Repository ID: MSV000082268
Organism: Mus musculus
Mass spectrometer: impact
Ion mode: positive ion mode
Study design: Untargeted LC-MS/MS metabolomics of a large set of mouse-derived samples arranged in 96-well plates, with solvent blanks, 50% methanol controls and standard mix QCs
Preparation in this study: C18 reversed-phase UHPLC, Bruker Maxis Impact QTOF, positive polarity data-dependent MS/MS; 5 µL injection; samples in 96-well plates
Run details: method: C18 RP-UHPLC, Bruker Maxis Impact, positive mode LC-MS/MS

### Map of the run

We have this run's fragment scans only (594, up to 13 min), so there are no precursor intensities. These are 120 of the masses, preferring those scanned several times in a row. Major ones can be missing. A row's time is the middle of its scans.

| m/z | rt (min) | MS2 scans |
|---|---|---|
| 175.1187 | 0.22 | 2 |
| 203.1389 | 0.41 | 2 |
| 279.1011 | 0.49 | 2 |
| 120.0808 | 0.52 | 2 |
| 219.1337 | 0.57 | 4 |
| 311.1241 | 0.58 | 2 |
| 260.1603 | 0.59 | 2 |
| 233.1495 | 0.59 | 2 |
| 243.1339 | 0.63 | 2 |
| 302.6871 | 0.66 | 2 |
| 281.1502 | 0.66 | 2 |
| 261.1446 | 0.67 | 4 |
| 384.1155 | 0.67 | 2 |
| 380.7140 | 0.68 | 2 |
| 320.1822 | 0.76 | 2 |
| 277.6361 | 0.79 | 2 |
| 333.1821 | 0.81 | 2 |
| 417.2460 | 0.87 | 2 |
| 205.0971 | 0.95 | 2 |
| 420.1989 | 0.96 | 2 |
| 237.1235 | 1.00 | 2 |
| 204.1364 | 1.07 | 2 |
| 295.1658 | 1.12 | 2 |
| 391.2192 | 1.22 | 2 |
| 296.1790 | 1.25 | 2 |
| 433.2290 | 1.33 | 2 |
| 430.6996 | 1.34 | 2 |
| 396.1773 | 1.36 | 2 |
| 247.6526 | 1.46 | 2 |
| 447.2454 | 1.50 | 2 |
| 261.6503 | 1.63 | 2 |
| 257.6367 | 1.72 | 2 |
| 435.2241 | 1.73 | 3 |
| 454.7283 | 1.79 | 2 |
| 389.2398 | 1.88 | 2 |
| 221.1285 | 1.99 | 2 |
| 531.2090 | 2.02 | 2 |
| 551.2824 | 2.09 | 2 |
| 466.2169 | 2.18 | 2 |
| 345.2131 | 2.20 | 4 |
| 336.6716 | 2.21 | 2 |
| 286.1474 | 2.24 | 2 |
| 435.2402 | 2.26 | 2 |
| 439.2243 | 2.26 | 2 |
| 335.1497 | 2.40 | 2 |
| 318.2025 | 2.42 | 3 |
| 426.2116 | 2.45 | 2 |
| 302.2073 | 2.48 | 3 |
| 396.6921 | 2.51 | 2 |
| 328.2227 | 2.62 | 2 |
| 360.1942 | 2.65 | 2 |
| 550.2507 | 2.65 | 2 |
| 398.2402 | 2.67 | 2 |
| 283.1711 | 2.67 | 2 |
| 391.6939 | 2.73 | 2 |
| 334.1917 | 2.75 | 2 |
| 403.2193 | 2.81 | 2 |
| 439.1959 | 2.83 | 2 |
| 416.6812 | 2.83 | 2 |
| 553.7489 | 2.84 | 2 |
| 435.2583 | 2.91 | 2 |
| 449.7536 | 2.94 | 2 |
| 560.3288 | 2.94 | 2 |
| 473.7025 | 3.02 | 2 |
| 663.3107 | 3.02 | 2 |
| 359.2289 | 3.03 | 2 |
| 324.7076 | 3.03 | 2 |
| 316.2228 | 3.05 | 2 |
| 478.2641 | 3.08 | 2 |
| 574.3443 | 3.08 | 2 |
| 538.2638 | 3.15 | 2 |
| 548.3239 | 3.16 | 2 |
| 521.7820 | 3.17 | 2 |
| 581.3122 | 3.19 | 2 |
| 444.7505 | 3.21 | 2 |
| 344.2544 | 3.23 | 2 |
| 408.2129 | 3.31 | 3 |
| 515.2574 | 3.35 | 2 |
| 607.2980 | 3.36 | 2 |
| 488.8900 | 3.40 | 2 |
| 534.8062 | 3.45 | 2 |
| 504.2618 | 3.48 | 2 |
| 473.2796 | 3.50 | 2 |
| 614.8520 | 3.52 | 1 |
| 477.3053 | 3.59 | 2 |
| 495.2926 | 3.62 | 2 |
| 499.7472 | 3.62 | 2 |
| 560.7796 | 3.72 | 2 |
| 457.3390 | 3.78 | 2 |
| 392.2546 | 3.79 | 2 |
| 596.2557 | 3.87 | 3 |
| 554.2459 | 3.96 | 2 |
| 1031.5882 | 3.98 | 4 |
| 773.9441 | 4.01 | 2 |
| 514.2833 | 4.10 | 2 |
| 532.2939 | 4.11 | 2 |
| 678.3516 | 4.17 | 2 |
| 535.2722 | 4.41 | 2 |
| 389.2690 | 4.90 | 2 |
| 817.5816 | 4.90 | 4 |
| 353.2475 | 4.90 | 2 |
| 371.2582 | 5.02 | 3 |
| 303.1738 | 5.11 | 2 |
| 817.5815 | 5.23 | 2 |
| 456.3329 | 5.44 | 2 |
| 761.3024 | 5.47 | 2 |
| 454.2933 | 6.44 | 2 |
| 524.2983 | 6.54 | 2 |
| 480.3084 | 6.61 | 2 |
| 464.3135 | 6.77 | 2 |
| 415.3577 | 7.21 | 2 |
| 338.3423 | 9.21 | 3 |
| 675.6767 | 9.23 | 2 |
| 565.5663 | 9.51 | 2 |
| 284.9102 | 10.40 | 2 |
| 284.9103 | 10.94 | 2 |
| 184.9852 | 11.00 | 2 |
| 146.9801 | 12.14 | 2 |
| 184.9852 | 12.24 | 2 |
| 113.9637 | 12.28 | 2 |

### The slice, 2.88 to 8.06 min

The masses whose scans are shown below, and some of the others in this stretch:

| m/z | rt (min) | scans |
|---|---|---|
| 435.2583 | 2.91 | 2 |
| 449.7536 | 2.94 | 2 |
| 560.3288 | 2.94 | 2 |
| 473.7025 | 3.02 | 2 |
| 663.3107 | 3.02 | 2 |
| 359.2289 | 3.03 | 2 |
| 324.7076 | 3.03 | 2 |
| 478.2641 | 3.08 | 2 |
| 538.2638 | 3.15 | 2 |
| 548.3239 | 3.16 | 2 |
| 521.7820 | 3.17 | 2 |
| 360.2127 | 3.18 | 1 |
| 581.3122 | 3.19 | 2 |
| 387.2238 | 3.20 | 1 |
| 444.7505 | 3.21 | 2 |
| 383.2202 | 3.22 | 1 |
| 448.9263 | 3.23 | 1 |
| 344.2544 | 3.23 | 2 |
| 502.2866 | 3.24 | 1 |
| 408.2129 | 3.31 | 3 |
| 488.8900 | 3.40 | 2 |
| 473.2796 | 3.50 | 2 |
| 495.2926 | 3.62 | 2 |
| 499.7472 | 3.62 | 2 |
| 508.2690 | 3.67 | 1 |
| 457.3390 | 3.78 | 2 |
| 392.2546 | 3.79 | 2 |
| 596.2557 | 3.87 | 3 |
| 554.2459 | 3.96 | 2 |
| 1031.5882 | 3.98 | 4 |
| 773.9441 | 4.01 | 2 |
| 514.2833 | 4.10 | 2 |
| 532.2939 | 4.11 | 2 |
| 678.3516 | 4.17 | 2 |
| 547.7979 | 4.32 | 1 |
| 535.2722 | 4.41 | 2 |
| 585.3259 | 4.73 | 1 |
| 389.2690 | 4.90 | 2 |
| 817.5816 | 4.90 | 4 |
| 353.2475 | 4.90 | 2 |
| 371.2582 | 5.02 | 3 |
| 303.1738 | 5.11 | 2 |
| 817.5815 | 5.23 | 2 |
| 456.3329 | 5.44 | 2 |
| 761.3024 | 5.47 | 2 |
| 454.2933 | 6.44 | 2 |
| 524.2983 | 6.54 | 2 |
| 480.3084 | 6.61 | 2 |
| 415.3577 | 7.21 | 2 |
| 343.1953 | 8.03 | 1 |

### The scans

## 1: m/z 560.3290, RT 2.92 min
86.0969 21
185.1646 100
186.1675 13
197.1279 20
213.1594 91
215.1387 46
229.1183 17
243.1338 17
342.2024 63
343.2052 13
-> Fragment formulas: 342.2024 C16H28N3O5+, 215.1387 C10H19N2O3+, 213.1594 C11H21N2O2+, 197.1279 C10H17N2O2+, 185.1646 C10H21N2O+, 86.0969 C5H12N+. [M+H]+ of C25H45N5O9; a weak lead is CCC(C)C(NC(=O)C(NC(=O)C(CC(C)C)NC(=O)C(N)CCC(=O)O)C(C)C)C(=O)NC(CO)C(=O)O or something close to it. Confidence 0.52.

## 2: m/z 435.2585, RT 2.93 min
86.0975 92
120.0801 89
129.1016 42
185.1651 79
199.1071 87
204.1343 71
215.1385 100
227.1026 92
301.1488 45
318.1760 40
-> No annotation.

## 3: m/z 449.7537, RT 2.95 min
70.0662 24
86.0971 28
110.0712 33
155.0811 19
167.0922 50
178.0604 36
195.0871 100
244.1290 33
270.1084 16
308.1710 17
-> Small ions: 155.0811 C7H11N2O2+, 110.0712 C5H8N3+.

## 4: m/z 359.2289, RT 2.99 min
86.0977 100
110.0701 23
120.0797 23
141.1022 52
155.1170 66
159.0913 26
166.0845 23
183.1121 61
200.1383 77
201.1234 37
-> Assigned product ions: 200.1383 C9H18N3O2+, 183.1121 C9H15N2O2+, 155.1170 C8H15N2O+. Composition C16H31N4O5+; not identified further. Confidence 0.99.

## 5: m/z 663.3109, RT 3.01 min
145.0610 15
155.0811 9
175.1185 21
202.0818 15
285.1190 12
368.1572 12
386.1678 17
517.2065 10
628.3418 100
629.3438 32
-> Small ions: 155.0811 C7H11N2O2+, 145.0610 C5H9N2O3+.

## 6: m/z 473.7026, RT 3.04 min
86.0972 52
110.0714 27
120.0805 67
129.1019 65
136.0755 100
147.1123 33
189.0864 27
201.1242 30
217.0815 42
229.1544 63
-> Small ions: 147.1123 C6H15N2O2+, 136.0755 C8H10NO+, 110.0714 C5H8N3+.

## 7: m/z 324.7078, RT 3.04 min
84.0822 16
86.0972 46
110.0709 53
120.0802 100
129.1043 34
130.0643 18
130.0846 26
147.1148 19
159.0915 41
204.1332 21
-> Small ions: 110.0709 C5H8N3+.

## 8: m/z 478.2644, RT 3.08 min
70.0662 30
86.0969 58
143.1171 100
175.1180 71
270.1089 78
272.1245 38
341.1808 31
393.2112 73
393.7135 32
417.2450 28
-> Likely formula C23H35N5O6 ([M+H]+, ion C23H36N5O6+). This scan alone may not settle the call. Confidence 0.76.
Possible structures for C23H35N5O6 [M+H]+ (probability):
CC(C)CC(NC(=O)C(CCC(N)=O)NC(=O)C(C)NC(=O)C(N)Cc1ccccc1)C(=O)O (in silico) (10%)
not listed (90%)

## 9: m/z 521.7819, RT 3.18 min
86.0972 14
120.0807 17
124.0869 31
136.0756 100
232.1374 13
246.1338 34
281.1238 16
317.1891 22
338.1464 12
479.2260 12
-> Small ions: 136.0756 C8H10NO+, 124.0869 C6H10N3+.

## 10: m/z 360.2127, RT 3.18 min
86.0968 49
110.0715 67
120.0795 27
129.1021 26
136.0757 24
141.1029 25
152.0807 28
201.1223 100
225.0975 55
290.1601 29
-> Peaks explained: 201.1223 C9H17N2O3+, 110.0715 C5H8N3+, 86.0968 C5H12N+. Likely formula C16H29N3O6 ([M+H]+, ion C16H30N3O6+). Confidence 0.82.

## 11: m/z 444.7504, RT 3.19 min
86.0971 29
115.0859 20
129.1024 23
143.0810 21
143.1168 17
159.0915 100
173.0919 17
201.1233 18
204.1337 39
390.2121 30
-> Small ions: 173.0919 C7H13N2O3+, 159.0915 C10H11N2+, 143.0810 C6H11N2O2+, 115.0859 C5H11N2O+.

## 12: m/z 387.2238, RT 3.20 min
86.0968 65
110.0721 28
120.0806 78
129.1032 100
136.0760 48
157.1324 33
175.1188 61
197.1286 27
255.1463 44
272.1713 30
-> Small ions: 136.0760 C8H10NO+, 86.0968 C5H12N+.

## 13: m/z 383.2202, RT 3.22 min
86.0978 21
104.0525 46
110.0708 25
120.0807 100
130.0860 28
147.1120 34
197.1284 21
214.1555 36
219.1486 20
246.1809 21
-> Small ions: 147.1120 C6H15N2O2+, 130.0860 C6H12NO2+, 110.0708 C5H8N3+.

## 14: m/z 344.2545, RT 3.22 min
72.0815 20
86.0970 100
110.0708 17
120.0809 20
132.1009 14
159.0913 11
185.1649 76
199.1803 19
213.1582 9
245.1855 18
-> Peaks explained: 199.1803 C11H23N2O+, 185.1649 C10H21N2O+, 86.0970 C5H12N+, 72.0815 C4H10N+. Likely formula C17H33N3O4 ([M+H]+, ion C17H34N3O4+). Confidence 0.94.
Possible structures for C17H33N3O4 [M+H]+ (probability):
Val-Ile-Ile, CCC(C)C(NC(=O)C(NC(=O)C(N)C(C)C)C(C)CC)C(=O)O (6%)
Val-Ile-Leu, CCC(C)C(NC(=O)C(N)C(C)C)C(=O)NC(CC(C)C)C(=O)O (4%)
Val-Leu-Ile, CCC(C)C(NC(=O)C(CC(C)C)NC(=O)C(N)C(C)C)C(=O)O (3%)
not listed (87%)

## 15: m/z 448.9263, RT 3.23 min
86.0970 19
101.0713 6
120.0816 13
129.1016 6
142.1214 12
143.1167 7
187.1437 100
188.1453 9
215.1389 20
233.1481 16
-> Small ions: 101.0713 C4H9N2O+, 86.0970 C5H12N+.

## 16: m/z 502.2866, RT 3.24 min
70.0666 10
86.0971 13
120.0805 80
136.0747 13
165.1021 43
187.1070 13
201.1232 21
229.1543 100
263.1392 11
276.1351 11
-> Likely formula C22H39N5O8 ([M+H]+, ion C22H40N5O8+). This scan alone may not settle the call. Confidence 0.89.

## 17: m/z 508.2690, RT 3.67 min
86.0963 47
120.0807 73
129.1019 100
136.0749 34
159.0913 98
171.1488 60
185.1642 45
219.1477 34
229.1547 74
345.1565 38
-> Small ions: 171.1488 C9H19N2O+, 159.0913 C10H11N2+, 86.0963 C5H12N+.

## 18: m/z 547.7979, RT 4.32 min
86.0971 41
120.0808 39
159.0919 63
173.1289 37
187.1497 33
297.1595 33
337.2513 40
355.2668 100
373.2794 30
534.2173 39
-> Small ions: 159.0919 C10H11N2+.

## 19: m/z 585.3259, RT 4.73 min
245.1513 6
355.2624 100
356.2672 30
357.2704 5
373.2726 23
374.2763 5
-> Tentative composition C26H45N6O9+. This spectrum alone may not be enough to confirm it. Confidence 0.54.

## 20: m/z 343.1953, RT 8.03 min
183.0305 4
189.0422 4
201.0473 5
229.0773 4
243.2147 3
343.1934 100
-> Tentative composition C19H27N4S+.

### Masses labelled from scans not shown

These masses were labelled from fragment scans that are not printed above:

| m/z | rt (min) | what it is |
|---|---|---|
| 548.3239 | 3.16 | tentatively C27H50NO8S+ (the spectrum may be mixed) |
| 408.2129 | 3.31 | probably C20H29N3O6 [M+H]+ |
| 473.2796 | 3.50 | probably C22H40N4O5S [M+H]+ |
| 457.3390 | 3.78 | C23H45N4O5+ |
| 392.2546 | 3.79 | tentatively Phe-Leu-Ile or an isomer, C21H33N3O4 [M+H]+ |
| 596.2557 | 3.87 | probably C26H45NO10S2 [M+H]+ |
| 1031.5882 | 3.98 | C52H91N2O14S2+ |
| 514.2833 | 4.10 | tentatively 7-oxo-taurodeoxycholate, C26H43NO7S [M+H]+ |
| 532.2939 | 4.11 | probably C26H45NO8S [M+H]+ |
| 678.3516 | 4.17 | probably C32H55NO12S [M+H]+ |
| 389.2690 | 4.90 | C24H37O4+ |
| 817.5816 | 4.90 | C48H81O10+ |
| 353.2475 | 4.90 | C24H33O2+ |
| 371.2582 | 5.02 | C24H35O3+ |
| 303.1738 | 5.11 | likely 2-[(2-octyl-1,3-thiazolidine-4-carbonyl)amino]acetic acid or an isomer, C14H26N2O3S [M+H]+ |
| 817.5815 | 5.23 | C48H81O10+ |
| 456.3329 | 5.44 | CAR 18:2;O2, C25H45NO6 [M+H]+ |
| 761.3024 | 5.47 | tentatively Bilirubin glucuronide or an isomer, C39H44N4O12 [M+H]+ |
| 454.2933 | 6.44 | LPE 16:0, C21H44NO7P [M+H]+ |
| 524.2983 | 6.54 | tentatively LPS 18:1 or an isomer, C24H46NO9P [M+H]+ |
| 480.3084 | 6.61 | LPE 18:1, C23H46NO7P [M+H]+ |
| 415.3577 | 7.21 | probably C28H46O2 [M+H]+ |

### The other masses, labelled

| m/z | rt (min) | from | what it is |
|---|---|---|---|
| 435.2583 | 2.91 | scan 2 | not assigned |
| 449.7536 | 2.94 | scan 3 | not assigned |
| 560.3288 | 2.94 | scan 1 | tentatively CCC(C)C(NC(=O)C(NC(=O)C(CC(C)C)NC(=O)C(N)CCC(=O)O)C(C)C)C(=O)NC(CO)C(=O)O or an isomer, C25H45N5O9 [M+H]+ |
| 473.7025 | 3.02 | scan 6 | not assigned |
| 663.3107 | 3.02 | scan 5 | not assigned |
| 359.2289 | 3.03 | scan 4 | C16H31N4O5+ |
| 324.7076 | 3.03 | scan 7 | not assigned |
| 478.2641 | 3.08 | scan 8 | probably C23H35N5O6 [M+H]+ |
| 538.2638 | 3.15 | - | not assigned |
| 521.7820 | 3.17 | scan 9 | not assigned |
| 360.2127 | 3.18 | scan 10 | probably C16H29N3O6 [M+H]+ |
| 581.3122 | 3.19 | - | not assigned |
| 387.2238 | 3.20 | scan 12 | not assigned |
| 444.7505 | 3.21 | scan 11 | not assigned |
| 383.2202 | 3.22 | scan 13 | not assigned |
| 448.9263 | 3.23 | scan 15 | not assigned |
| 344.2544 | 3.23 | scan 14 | probably C17H33N3O4 [M+H]+ |
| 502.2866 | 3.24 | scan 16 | probably C22H39N5O8 [M+H]+ |
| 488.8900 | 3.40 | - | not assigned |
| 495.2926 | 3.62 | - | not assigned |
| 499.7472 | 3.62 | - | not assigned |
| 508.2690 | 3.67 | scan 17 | not assigned |
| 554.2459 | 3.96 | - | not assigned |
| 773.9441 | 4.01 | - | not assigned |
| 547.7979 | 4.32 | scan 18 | not assigned |
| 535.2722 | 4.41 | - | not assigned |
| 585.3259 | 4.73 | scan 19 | tentatively C26H45N6O9+ |
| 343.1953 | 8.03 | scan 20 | tentatively C19H27N4S+ |